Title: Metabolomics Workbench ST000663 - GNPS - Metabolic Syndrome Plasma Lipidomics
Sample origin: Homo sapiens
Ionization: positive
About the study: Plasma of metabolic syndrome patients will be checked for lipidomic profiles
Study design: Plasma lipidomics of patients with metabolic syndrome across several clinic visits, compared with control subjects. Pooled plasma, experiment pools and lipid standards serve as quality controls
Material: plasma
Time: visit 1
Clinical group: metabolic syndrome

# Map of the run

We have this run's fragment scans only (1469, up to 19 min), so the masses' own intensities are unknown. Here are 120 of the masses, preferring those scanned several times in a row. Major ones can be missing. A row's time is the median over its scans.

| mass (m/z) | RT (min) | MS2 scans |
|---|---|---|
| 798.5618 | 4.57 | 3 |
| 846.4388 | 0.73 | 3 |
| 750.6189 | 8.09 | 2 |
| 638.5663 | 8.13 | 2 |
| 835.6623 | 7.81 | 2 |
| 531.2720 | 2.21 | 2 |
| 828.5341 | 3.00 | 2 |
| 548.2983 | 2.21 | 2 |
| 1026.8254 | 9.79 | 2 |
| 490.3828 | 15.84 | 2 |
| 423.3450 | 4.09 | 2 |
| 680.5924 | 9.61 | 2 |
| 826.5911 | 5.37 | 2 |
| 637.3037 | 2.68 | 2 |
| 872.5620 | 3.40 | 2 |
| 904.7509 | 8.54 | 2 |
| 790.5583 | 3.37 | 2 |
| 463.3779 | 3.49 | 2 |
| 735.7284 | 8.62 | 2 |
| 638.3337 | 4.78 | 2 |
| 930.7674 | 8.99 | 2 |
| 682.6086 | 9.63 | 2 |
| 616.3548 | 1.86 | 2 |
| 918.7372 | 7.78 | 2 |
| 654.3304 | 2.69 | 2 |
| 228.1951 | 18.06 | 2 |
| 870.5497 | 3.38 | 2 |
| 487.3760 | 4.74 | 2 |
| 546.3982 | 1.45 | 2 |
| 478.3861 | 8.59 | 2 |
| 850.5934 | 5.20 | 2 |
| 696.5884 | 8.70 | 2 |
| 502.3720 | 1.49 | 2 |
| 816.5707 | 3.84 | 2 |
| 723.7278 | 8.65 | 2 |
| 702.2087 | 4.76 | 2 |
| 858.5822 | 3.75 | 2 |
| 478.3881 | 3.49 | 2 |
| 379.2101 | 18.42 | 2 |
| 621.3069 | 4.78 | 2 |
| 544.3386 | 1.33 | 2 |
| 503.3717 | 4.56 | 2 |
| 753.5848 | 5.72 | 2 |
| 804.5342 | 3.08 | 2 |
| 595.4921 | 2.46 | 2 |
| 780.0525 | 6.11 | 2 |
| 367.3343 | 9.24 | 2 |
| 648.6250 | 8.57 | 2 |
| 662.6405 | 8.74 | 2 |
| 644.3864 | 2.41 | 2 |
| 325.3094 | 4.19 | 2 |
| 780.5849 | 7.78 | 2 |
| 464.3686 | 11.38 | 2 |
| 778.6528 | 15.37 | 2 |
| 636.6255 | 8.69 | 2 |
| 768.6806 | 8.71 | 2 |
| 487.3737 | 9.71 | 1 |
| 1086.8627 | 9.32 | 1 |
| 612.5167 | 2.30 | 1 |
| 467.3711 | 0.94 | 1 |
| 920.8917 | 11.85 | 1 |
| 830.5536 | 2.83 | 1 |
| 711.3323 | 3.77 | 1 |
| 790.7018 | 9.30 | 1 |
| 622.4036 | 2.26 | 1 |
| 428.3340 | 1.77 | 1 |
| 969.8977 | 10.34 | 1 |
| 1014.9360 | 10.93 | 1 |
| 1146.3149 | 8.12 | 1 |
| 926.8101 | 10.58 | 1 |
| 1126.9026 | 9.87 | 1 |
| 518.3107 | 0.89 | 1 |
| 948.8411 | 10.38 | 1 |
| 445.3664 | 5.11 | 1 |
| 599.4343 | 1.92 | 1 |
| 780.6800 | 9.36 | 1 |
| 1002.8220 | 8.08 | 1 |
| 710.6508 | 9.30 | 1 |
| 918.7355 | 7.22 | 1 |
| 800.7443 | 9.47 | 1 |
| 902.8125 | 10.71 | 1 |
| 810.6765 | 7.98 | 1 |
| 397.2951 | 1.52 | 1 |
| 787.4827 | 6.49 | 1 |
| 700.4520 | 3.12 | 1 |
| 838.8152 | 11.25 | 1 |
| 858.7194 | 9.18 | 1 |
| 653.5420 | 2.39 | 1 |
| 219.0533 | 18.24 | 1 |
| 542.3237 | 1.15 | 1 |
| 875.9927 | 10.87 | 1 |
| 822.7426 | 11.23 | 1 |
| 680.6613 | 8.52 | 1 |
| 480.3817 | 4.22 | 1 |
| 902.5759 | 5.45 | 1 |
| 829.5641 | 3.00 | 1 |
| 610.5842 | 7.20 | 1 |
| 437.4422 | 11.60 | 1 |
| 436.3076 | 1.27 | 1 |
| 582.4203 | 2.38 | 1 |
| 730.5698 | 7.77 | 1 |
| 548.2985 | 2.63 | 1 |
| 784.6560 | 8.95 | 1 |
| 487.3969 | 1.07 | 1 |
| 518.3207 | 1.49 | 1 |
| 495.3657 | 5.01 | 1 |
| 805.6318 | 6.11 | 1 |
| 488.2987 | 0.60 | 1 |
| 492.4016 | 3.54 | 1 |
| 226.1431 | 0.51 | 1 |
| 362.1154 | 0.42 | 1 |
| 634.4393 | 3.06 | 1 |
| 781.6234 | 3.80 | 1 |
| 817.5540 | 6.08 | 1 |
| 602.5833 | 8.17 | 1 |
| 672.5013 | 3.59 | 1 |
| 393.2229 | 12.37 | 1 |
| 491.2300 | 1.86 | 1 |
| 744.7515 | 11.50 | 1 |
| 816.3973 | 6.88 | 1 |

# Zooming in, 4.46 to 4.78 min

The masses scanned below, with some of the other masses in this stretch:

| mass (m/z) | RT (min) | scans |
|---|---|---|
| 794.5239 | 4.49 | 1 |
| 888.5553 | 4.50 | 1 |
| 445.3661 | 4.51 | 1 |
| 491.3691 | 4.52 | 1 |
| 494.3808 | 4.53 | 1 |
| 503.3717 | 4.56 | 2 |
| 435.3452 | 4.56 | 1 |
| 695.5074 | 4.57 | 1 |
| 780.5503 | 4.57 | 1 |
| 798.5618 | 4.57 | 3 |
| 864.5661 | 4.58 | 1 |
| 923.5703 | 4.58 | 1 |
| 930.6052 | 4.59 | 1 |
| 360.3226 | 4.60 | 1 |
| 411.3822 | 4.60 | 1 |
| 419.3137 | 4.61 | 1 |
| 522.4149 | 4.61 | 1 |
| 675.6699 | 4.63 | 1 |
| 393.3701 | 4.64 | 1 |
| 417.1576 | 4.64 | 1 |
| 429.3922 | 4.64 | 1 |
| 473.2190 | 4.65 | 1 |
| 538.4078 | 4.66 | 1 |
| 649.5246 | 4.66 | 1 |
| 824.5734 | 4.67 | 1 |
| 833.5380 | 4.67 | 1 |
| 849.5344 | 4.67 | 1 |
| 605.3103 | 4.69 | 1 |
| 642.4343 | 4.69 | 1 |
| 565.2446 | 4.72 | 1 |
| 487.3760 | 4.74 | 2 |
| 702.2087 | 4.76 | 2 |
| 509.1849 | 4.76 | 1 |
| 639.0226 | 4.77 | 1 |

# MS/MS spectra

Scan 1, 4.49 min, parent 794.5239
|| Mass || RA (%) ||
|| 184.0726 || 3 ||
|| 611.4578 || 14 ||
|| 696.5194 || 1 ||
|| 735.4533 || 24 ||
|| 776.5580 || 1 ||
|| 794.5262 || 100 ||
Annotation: Likely the lipid PC 34:3;O (C42H78NO9P, [M+Na]+). Estimated probability 0.82.
Peak formulas, by exact mass: 735.4533: C39H69NaO9P+ loss of C3H9N; 794.5262: C42H78NNaO9P+ precursor

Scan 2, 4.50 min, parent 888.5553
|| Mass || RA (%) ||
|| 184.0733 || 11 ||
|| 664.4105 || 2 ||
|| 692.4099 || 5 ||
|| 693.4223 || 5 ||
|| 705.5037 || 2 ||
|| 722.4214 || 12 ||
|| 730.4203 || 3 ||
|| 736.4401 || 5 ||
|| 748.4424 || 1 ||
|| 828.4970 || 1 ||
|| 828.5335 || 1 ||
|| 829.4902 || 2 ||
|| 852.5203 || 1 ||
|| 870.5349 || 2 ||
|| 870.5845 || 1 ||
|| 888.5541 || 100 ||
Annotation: Tentative composition C46H83NO13P+. Estimated probability 0.56.
Peak formulas, by exact mass: 184.0733: C5H15NO4P+; 692.4099: C34H63NO11P+ loss of C12H20O2; 722.4214: C35H65NO12P+ loss of C11H18O; 736.4401: C36H67NO12P+ loss of C10H16O; 748.4424: C37H67NO12P+ loss of C9H16O; 828.4970: C43H75NO12P+ loss of C3H8O; 828.5335: C44H79NO11P+ loss of C2H4O2; 829.4902: C43H74O13P+ loss of C3H9N; 888.5541: C46H83NO13P+ precursor

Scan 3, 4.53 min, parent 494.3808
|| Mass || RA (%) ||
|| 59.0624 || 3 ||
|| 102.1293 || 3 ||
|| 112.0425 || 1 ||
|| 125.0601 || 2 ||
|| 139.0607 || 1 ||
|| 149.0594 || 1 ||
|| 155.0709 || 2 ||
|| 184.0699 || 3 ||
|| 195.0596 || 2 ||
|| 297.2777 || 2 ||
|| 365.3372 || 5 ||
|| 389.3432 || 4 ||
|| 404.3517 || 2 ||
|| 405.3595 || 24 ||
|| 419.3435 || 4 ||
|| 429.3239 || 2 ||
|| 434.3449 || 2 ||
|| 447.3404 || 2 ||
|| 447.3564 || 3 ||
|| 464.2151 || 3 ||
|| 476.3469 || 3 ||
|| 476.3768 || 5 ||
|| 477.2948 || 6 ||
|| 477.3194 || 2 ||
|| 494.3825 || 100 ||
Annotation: Tentative composition C27H53NNaO5+. This ion alone may not settle the call. Estimated probability 0.50.
Peak formulas, by exact mass: 125.0601: C7H9O2+; 139.0607: C4H11O5+; 149.0594: C9H9O2+; 155.0709: C8H11O3+; 297.2777: C19H37O2+ loss of C8H16NNaO3; 365.3372: C22H46NaO2+ loss of C5H7NO3; 389.3432: C26H45O2+; 447.3404: C26H48NaO4+ loss of CH5NO; 494.3825: C27H53NNaO5+ precursor

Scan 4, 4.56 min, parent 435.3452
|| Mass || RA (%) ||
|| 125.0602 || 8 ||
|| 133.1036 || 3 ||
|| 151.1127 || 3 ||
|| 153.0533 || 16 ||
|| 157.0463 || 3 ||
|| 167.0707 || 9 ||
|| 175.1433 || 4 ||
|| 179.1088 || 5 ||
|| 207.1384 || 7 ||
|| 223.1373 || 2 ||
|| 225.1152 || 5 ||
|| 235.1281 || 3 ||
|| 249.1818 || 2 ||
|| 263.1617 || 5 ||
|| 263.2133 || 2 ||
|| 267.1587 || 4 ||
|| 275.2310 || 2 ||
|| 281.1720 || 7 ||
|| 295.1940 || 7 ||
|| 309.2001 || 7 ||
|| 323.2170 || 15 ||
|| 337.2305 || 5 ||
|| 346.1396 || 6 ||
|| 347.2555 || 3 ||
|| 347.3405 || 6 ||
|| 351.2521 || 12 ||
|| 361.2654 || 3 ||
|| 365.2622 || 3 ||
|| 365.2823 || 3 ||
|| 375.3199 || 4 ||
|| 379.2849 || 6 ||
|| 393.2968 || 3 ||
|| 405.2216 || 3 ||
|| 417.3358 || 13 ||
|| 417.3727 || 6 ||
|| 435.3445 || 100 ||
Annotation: Tentative composition C27H47O4+.

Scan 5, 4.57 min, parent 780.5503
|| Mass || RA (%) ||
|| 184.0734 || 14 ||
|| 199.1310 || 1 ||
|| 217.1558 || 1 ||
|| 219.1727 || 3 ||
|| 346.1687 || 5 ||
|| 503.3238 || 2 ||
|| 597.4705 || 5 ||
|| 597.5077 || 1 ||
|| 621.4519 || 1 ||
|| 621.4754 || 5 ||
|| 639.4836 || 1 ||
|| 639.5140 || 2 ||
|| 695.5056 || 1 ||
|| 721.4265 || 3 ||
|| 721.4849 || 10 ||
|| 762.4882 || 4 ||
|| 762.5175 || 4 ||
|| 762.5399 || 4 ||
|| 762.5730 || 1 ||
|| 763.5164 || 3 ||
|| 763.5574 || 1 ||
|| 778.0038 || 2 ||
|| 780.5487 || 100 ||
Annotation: Likely the lipid PC 36:5 (C44H78NO8P, [M+H]+). Estimated probability 0.80.
Peak formulas, by exact mass: 184.0734: C5H15NO4P+; 199.1310: C11H19O3+; 219.1727: C15H23O+; 762.5175: C44H75O8P+•; 762.5399: C44H77NO7P+ loss of H2O; 780.5487: C44H79NO8P+ precursor

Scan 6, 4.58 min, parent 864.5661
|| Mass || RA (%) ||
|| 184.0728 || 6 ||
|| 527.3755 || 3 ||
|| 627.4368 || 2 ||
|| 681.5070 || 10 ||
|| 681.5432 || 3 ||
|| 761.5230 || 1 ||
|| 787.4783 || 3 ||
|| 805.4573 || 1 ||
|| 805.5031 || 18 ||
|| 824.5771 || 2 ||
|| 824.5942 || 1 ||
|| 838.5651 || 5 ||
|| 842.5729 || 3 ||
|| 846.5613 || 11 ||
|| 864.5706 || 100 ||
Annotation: Tentative composition C46H84NNaO10P+. Estimated probability 0.55.
Peak formulas, by exact mass: 805.5031: C43H75NaO10P+ loss of C3H9N; 838.5651: C45H84NaO10P+•; 846.5613: C46H82NNaO9P+ loss of H2O; 864.5706: C46H84NNaO10P+ precursor

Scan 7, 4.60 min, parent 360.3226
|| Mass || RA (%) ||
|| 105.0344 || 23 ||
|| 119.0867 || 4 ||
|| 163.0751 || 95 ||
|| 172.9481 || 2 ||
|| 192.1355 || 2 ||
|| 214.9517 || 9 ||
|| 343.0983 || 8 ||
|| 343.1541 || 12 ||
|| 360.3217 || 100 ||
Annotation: Ion formula C22H43NNaO+; adduct and structure open. This ion alone may not settle the call.

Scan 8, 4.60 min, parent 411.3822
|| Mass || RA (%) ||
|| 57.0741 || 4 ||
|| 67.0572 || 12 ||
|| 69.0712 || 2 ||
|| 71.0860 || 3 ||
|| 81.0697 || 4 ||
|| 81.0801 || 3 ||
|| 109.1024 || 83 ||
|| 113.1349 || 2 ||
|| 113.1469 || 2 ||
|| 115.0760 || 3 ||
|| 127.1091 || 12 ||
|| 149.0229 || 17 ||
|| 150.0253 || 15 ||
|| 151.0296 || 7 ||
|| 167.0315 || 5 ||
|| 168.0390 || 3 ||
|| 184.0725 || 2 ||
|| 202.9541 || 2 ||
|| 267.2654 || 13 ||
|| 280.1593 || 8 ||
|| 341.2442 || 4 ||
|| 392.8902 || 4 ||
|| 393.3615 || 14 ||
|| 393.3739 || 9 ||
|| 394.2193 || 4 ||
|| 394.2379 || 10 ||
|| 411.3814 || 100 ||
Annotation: Tentative composition C26H51O3+. A better scan would help confirm this.

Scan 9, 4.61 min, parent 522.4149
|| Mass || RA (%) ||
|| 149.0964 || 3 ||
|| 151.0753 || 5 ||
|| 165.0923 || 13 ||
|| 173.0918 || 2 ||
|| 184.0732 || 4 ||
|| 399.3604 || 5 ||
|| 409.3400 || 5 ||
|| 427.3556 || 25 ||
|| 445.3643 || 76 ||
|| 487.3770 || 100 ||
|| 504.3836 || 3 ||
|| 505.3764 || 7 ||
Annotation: Likely formula C31H52O5 ([M+NH4]+, ion C31H56NO5+). Estimated probability 0.88. Class: Prenol lipids.
Peak formulas, by exact mass: 151.0753: C9H11O2+; 399.3604: C28H47O+ loss of C3H9NO4; 427.3556: C29H47O2+; 445.3643: C29H49O3+ loss of C2H7NO2; 487.3770: C31H51O4+ loss of H2O + NH3

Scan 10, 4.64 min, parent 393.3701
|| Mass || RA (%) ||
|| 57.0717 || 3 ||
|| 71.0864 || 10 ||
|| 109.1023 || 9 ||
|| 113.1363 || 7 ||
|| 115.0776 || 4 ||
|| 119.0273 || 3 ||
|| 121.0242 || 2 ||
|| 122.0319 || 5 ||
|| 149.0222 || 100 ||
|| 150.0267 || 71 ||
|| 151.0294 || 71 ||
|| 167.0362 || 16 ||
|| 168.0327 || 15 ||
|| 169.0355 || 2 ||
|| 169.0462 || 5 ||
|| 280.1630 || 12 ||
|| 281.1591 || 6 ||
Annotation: Tentative composition C26H49O2+. This ion alone may not settle the call. Much of the strong signal is not assigned to this ion.

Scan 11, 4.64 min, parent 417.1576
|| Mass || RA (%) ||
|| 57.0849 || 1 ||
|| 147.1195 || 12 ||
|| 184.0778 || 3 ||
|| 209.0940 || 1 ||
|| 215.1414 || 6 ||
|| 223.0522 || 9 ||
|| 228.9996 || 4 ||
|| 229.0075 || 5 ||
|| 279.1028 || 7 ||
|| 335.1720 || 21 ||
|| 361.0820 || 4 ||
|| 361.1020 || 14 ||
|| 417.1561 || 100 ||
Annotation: Ion formula C19H31O6P2+; adduct and structure open. A better scan would help confirm this.

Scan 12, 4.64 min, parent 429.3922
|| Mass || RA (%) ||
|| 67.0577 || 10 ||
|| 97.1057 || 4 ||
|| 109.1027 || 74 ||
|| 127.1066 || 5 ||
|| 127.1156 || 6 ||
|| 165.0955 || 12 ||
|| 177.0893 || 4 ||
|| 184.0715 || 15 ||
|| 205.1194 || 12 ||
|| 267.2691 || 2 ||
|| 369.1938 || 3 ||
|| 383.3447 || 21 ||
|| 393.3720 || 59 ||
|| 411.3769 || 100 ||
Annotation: Tentative composition C26H53O4+. This ion alone may not settle the call.

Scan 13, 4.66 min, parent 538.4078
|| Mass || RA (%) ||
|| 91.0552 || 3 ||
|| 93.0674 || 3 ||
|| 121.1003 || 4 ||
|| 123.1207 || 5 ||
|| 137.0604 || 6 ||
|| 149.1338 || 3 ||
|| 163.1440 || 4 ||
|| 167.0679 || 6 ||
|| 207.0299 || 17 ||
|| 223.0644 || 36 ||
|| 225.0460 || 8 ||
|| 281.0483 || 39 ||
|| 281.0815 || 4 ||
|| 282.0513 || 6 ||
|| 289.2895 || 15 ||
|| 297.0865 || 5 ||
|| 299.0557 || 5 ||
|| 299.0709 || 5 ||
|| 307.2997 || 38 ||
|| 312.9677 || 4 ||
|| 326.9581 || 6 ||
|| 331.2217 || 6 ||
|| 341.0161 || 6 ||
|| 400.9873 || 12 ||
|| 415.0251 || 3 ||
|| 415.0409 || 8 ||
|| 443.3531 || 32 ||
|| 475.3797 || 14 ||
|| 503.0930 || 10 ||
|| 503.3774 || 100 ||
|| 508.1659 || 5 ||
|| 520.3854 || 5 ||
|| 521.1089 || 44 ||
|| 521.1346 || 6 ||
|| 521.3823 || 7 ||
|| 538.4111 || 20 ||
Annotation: Reads as siloxane background ion. Estimated probability 0.95.

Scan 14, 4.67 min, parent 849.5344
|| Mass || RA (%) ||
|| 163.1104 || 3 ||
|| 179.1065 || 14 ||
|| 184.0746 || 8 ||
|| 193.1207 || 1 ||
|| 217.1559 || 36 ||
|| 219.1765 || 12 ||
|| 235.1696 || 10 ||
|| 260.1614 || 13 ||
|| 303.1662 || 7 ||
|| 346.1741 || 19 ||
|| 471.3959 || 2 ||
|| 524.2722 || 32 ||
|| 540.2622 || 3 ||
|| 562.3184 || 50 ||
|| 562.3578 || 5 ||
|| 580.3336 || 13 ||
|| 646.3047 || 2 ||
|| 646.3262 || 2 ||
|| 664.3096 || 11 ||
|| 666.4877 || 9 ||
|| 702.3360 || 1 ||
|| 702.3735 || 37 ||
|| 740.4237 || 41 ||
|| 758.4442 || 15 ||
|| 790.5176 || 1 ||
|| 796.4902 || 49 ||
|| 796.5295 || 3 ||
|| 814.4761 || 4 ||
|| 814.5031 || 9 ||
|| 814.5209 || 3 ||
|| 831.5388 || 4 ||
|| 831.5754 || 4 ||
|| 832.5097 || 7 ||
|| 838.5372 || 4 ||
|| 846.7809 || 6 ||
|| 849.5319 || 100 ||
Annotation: Losses from the precursor: NH3 to 832.5097, H2O + NH3 to 814.5031. No formula scored well. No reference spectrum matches.

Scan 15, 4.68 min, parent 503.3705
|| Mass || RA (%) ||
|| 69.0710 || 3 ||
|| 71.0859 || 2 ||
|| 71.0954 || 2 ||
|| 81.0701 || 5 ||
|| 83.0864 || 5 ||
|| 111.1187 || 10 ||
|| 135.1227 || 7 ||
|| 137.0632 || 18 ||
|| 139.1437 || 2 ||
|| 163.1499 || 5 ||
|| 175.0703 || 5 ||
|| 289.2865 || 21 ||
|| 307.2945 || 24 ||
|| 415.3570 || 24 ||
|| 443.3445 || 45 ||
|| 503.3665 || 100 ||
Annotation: Small ions: 83.0864 C6H11+, 81.0701 C6H9+, 69.0710 C5H9+. No formula scored well. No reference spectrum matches.

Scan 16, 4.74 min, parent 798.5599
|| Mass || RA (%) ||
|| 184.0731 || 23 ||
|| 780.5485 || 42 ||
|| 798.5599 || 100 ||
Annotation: Likely formula C44H80NO9P ([M+H]+, ion C44H81NO9P+). Estimated probability 0.88. Class: Glycerophospholipids.
Peak formulas, by exact mass: 184.0731: C5H15NO4P+; 780.5485: C44H79NO8P+ loss of H2O; 798.5599: C44H81NO9P+ precursor

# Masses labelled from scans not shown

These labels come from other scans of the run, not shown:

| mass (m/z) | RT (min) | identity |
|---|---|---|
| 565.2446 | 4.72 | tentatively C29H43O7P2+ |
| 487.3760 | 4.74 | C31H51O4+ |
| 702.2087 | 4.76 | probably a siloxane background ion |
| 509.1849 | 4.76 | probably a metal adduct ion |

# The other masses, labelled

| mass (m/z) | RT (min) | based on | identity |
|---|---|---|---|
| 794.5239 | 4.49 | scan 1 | likely PC 34:3;O, C42H78NO9P [M+Na]+ |
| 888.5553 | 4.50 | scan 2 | tentatively C46H83NO13P+ |
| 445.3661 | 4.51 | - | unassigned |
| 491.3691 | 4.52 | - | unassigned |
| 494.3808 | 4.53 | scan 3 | tentatively C27H53NNaO5+ |
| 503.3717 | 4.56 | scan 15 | unassigned |
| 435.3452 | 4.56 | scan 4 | tentatively C27H47O4+ |
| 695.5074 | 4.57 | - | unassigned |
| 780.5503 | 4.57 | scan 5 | likely PC 36:5, C44H78NO8P [M+H]+ |
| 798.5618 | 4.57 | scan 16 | probably C44H80NO9P [M+H]+ |
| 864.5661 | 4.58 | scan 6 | tentatively C46H84NNaO10P+ |
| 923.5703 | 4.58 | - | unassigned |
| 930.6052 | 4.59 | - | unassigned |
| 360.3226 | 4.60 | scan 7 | probably C22H43NNaO+ |
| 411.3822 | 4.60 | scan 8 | tentatively C26H51O3+ |
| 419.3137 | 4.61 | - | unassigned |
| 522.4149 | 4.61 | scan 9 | probably C31H52O5 [M+NH4]+ |
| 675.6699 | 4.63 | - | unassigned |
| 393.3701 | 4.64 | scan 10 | tentatively C26H49O2+ (the spectrum may be mixed) |
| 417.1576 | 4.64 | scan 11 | probably C19H31O6P2+ |
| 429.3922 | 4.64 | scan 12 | tentatively C26H53O4+ |
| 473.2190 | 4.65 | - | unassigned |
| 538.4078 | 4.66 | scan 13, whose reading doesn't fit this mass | unassigned |
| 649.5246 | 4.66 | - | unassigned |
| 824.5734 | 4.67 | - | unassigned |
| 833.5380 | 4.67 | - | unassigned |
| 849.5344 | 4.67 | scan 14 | unassigned |
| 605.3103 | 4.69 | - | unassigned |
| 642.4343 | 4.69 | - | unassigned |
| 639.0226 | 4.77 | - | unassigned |